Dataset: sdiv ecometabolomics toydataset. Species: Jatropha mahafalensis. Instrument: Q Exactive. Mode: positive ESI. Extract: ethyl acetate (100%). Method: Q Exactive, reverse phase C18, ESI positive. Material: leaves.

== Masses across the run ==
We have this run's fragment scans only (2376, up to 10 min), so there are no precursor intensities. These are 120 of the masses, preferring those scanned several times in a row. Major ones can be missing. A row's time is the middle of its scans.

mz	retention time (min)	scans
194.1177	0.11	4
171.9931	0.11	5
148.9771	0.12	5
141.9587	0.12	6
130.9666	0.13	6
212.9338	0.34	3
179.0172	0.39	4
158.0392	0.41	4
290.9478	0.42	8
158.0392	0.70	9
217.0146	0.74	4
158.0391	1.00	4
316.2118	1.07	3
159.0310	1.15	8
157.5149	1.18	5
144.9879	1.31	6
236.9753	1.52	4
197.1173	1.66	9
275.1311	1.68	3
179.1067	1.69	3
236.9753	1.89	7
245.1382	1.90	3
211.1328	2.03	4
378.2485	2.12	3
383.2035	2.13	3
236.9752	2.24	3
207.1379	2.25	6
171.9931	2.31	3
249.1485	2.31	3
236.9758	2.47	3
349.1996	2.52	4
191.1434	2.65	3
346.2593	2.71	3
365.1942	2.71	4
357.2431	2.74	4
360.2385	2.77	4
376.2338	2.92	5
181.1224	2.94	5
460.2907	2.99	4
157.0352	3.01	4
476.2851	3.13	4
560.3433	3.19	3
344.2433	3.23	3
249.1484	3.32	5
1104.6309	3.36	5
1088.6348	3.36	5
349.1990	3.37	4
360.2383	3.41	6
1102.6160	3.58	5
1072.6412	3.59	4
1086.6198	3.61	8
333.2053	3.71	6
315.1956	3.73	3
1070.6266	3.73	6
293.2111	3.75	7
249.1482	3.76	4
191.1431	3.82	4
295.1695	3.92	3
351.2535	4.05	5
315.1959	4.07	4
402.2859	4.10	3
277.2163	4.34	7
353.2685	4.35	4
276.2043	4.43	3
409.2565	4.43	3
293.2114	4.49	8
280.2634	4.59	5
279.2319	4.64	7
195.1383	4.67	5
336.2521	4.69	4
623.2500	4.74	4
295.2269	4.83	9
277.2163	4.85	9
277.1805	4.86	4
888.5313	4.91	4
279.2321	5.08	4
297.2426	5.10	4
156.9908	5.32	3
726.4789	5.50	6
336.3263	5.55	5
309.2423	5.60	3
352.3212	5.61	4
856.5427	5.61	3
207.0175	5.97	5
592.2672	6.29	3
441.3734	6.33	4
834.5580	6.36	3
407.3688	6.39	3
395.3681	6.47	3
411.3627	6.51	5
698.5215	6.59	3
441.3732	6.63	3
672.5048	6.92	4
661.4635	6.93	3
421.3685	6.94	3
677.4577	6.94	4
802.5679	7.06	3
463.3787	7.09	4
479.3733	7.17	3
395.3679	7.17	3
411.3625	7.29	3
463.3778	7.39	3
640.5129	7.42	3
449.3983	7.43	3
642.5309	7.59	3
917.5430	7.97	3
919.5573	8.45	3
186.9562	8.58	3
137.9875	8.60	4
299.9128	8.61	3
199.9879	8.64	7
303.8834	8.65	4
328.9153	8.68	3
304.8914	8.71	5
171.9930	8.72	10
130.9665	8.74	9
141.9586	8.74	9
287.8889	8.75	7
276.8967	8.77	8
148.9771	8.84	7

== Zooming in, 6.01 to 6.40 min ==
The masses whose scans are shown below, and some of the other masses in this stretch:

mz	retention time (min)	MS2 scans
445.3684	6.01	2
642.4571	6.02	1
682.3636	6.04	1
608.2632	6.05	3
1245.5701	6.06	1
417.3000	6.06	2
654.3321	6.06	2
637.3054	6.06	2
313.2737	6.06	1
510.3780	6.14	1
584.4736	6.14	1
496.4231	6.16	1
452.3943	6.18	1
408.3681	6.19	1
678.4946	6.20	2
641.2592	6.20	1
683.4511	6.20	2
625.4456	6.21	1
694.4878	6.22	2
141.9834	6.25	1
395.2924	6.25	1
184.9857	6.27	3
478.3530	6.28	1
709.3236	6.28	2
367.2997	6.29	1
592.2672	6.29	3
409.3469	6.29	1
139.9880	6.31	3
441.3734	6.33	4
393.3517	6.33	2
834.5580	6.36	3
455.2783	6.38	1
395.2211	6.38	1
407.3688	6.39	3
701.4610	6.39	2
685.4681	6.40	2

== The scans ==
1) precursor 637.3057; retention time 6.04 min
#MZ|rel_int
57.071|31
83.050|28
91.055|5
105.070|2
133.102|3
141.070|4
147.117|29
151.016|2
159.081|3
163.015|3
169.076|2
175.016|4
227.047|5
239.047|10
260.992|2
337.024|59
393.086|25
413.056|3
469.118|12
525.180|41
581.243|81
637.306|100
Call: Tentative composition C33H51O8P2+.
Peak formulas, by exact mass:
637.306 = precursor
581.243 = C29H43O8P2+
525.180 = C25H35O8P2+
469.118 = C21H27O8P2+
393.086 = C15H23O8P2+
337.024 = C11H15O8P2+
239.047 = C11H12O4P+
227.047 = C10H12O4P+
175.016 = C6H8O4P+
163.015 = C5H8O4P+
147.117 = C11H15+
141.070 = C11H9+
91.055 = C7H7+
83.050 = C5H7O+
57.071 = C4H9+

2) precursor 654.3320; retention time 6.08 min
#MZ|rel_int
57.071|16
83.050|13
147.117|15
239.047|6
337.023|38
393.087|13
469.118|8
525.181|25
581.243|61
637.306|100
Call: [M+NH4]+ of C33H50O8P2; best candidate, uncertain: CC(C)(C)c1ccc(OP2(=O)OCC3(CO2)COP(=O)(Oc2ccc(C(C)(C)C)cc2C(C)(C)C)OC3)c(C(C)(C)C)c1. Class: Organic phosphoric acids and derivatives.
Ranked candidates for C33H50O8P2 [M+NH4]+:
CC(C)(C)c1ccc(OP2(=O)OCC3(CO2)COP(=O)(Oc2ccc(C(C)(C)C)cc2C(C)(C)C)OC3)c(C(C)(C)C)c1 (0.66)
none of these (0.34)
Peak formulas, by exact mass:
637.306 = C33H51O8P2+
581.243 = C29H43O8P2+
525.181 = C25H35O8P2+
469.118 = C21H27O8P2+
393.087 = C15H23O8P2+
239.047 = C11H12O4P+
147.117 = C11H15+
83.050 = C5H7O+
57.071 = C4H9+

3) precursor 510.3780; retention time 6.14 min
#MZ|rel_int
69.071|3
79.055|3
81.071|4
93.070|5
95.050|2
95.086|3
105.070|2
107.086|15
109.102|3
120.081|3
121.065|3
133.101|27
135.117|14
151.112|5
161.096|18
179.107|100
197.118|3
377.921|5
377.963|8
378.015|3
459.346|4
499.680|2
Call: C29H52NO6+; most likely C29H48O6 as [M+NH4]+. No structure assigned.
Peak formulas, by exact mass:
179.107 = C11H15O2+
161.096 = C11H13O+
151.112 = C10H15O+
135.117 = C10H15+
107.086 = C8H11+
93.070 = C7H9+

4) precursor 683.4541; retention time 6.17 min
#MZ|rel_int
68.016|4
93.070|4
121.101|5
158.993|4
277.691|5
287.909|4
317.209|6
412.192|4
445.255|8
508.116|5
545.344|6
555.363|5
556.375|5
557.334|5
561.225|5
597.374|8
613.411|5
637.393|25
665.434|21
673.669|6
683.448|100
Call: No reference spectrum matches. No confident formula. Low-mass fragments fit 93.070 C7H9+.

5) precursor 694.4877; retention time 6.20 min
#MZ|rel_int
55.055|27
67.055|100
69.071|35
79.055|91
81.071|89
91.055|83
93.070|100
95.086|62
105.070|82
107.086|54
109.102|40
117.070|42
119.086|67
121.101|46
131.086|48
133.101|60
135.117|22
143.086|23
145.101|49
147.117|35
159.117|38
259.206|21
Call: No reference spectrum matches. Ranked ion formulas (unconfirmed): C39H68NO9+ 0.68. The first would be C39H67NO9 as [M+H]+. Assuming C39H68NO9+: fragments: 259.206 C18H27O+, 159.117 C12H15+, 147.117 C11H15+, 145.101 C11H13+, 143.086 C11H11+, 135.117 C10H15+, 131.086 C10H11+, 119.086 C9H11+, 117.070 C9H9+, 109.102 C8H13+, 107.086 C8H11+, 105.070 C8H9+, 95.086 C7H11+, 93.070 C7H9+, 91.055 C7H7+, 81.071 C6H9+, 79.055 C6H7+, 69.071 C5H9+, 67.055 C5H7+, 55.055 C4H7+.

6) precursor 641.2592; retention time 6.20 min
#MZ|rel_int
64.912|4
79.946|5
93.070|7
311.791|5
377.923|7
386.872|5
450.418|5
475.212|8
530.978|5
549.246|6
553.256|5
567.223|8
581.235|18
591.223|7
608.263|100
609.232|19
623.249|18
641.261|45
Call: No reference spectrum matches. Ranked ion formulas (unconfirmed): C32H42NaO12+ 0.32. Neutral losses: H2O to 623.249. Low-mass fragments fit 93.070 C7H9+.

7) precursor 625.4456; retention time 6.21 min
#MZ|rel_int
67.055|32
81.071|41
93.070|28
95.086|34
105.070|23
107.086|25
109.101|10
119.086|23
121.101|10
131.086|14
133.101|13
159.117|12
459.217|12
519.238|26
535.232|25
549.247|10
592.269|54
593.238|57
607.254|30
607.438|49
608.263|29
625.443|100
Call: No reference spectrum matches. No confident formula. Neutral losses: H2O to 607.438. Low-mass fragments fit 159.117 C12H15+, 131.086 C10H11+, 119.086 C9H11+, 109.101 C8H13+, 107.086 C8H11+, 105.070 C8H9+, 95.086 C7H11+, 93.070 C7H9+, 81.071 C6H9+, 67.055 C5H7+.

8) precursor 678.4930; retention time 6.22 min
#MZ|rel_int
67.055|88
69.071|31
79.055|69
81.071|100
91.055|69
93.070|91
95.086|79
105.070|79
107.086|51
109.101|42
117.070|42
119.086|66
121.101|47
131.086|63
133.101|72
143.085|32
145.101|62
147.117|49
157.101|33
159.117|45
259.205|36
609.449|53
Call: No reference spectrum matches. No confident formula. Low-mass fragments fit 159.117 C12H15+, 157.101 C12H13+, 147.117 C11H15+, 145.101 C11H13+, 143.085 C11H11+, 131.086 C10H11+, 119.086 C9H11+, 117.070 C9H9+, 109.101 C8H13+, 107.086 C8H11+, 105.070 C8H9+, 95.086 C7H11+, 93.070 C7H9+, 91.055 C7H7+, 81.071 C6H9+, 79.055 C6H7+, 69.071 C5H9+, 67.055 C5H7+. Possible markers: 91.055 (benzyl or tropylium).

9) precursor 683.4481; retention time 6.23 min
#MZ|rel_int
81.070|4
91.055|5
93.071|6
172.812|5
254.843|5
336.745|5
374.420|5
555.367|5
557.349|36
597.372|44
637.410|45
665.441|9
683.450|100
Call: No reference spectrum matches. No confident formula. Neutral losses: H2O to 665.441, C2H6O to 637.410. Low-mass fragments fit 93.071 C7H9+, 91.055 C7H7+, 81.070 C6H9+.

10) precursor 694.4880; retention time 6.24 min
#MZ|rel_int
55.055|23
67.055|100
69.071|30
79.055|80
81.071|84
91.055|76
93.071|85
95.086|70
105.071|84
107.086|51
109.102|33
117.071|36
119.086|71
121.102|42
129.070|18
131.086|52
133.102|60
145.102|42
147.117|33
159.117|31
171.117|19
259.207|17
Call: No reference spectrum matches. Ranked ion formulas (unconfirmed): C39H68NO9+ 0.76. The first would be C39H67NO9 as [M+H]+. Assuming C39H68NO9+: assigned ions: 259.207 C18H27O+, 171.117 C13H15+, 159.117 C12H15+, 147.117 C11H15+, 145.102 C11H13+, 131.086 C10H11+, 129.070 C10H9+, 119.086 C9H11+, 117.071 C9H9+, 109.102 C8H13+, 107.086 C8H11+, 105.071 C8H9+, 95.086 C7H11+, 93.071 C7H9+, 91.055 C7H7+, 81.071 C6H9+, 79.055 C6H7+, 69.071 C5H9+, 67.055 C5H7+, 55.055 C4H7+.

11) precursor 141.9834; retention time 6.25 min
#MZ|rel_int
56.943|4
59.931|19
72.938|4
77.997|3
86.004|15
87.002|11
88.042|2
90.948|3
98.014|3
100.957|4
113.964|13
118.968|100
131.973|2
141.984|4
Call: Likely inorganic or metal-containing ion.

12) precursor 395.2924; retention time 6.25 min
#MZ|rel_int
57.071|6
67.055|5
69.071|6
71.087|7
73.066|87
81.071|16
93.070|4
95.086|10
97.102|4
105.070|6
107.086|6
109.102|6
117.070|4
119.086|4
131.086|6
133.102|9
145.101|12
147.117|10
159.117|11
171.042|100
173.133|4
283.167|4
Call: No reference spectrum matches. Ranked ion formulas (unconfirmed): C20H44O5P+ 0.14. Low-mass fragments fit 159.117 C12H15+, 147.117 C11H15+, 145.101 C11H13+, 131.086 C10H11+, 109.102 C8H13+, 107.086 C8H11+, 105.070 C8H9+, 95.086 C7H11+, 81.071 C6H9+, 73.066 C4H9O+, 71.087 C5H11+, 69.071 C5H9+, 67.055 C5H7+.

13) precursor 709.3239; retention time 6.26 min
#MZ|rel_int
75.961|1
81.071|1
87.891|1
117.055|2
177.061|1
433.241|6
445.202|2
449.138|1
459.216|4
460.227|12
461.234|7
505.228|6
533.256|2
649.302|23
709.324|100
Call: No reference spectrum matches. Ranked ion formulas (unconfirmed): C39H49O12+ 0.25. Low-mass fragments fit 117.055 C5H9O3+, 81.071 C6H9+.

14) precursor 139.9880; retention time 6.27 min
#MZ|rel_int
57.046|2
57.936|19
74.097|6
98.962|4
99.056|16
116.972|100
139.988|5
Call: Likely inorganic or metal-containing ion. This scan alone may not settle the call.

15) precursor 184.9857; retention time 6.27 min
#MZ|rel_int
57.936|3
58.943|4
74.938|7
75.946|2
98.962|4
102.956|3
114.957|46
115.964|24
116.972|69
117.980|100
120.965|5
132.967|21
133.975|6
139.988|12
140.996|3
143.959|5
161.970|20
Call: Likely inorganic or metal-containing ion.

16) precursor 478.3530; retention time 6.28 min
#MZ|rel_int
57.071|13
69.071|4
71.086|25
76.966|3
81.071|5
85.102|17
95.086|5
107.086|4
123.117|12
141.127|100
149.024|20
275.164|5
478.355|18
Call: Tentative composition C28H48NO5+. This scan alone may not settle the call.
Peak formulas, by exact mass:
478.355 = precursor
275.164 = C17H23O3+
149.024 = C8H5O3+
141.127 = C9H17O+
123.117 = C9H15+
107.086 = C8H11+
95.086 = C7H11+
85.102 = C6H13+
81.071 = C6H9+
71.086 = C5H11+
57.071 = C4H9+

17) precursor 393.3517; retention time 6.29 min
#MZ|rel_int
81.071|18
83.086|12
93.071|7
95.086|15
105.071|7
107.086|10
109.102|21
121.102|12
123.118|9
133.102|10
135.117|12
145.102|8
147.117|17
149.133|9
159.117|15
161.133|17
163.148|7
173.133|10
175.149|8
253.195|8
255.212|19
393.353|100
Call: Tentative composition C29H45+.
Peak formulas, by exact mass:
393.353 = precursor
255.212 = C19H27+
253.195 = C19H25+
175.149 = C13H19+
173.133 = C13H17+
163.148 = C12H19+
161.133 = C12H17+
159.117 = C12H15+
149.133 = C11H17+
147.117 = C11H15+
145.102 = C11H13+
135.117 = C10H15+
123.118 = C9H15+
109.102 = C8H13+
107.086 = C8H11+
105.071 = C8H9+
95.086 = C7H11+
93.071 = C7H9+
83.086 = C6H11+
81.071 = C6H9+

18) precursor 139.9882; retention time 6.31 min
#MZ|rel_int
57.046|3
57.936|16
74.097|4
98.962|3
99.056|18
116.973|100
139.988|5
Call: Likely inorganic or metal-containing ion. This scan alone may not settle the call.

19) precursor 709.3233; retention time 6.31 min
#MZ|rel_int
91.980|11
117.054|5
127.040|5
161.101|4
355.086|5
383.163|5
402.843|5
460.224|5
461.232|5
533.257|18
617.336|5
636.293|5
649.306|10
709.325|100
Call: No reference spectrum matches. No confident formula. Neutral losses: C2H4O2 to 649.306. Low-mass fragments fit 127.040 C6H7O3+, 117.054 C5H9O3+.

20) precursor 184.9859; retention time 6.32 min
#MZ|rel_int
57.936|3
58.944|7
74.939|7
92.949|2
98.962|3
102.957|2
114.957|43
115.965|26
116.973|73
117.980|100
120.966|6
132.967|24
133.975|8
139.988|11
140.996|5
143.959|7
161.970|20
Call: Likely inorganic or metal-containing ion.

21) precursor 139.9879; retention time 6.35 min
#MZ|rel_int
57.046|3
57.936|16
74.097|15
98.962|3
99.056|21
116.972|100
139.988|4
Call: Likely inorganic or metal-containing ion. This scan alone may not settle the call.

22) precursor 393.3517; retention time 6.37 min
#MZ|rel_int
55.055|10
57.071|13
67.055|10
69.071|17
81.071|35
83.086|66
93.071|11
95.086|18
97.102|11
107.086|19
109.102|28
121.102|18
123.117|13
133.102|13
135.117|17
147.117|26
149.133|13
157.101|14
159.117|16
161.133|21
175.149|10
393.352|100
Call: Tentative composition C29H45+.
Ranked candidates:
7alpha-Hydroxystigmasterol, CCC(C=CC(C)C1CCC2C3C(O)C=C4CC(O)CCC4(C)C3CCC12C)C(C)C as [M+H-2H2O]+ (0.08)
CCC(C=CC(C)C1CCC2C3C=CC4=CC=CCC4(C)C3CCC12C)C(C)C as [M+H]+ (0.05)
CCC(C=CC(C)C1CCC2C3CC=C4CC(O)CC(O)C4(C)C3CCC12C)C(C)C as [M+H-2H2O]+ (0.05)
none of these (0.82)
Peak formulas, by exact mass:
393.352 = precursor
175.149 = C13H19+
161.133 = C12H17+
159.117 = C12H15+
157.101 = C12H13+
149.133 = C11H17+
147.117 = C11H15+
135.117 = C10H15+
123.117 = C9H15+
109.102 = C8H13+
107.086 = C8H11+
97.102 = C7H13+
95.086 = C7H11+
93.071 = C7H9+
83.086 = C6H11+
81.071 = C6H9+
69.071 = C5H9+
67.055 = C5H7+
57.071 = C4H9+
55.055 = C4H7+

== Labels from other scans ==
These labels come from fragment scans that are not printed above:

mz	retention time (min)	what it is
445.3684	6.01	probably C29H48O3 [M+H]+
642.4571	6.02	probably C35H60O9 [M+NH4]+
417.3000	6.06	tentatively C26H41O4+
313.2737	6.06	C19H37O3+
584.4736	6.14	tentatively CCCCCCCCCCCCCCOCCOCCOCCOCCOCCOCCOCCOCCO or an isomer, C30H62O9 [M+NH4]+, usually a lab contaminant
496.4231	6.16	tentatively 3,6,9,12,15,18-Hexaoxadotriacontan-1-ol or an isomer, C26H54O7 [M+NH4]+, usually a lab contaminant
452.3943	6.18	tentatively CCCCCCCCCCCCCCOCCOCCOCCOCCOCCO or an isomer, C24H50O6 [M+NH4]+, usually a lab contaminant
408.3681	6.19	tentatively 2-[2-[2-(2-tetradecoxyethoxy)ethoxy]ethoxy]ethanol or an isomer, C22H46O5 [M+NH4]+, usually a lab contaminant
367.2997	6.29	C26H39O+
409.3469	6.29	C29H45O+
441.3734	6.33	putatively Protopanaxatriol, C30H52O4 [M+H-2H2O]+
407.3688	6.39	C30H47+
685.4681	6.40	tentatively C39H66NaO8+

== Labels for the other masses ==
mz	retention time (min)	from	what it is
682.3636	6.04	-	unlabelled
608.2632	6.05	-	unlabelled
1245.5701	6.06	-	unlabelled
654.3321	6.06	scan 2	tentatively CC(C)(C)c1ccc(OP2(=O)OCC3(CO2)COP(=O)(Oc2ccc(C(C)(C)C)cc2C(C)(C)C)OC3)c(C(C)(C)C)c1, C33H50O8P2 [M+NH4]+, usually a lab contaminant
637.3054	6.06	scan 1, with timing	probably [M+H]+ of the molecule that gives 654.3321 (C33H50O8P2), usually a lab contaminant
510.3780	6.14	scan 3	probably C29H48O6 [M+NH4]+
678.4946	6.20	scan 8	unlabelled
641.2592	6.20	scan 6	unlabelled
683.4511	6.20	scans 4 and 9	unlabelled
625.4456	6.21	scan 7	unlabelled
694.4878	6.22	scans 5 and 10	unlabelled
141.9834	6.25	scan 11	probably an inorganic or metal-containing ion
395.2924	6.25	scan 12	unlabelled
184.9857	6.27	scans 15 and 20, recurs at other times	probably an inorganic or metal-containing ion (perhaps background, or a peak's tail)
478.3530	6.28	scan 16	tentatively C28H48NO5+
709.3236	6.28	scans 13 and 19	unlabelled
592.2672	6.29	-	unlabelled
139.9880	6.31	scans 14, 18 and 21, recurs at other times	probably an inorganic or metal-containing ion (perhaps background, or a peak's tail)
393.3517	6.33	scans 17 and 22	tentatively C29H45+
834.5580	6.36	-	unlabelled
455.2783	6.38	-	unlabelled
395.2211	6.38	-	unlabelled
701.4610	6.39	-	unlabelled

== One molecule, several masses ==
- At 6.06 min, 2 masses probably come from one molecule, tentatively CC(C)(C)c1ccc(OP2(=O)OCC3(CO2)COP(=O)(Oc2ccc(C(C)(C)C)cc2C(C)(C)C)OC3)c(C(C)(C)C)c1 (C33H50O8P2), usually a lab contaminant: 654.3321 [M+NH4]+ and 637.3054 [M+H]+.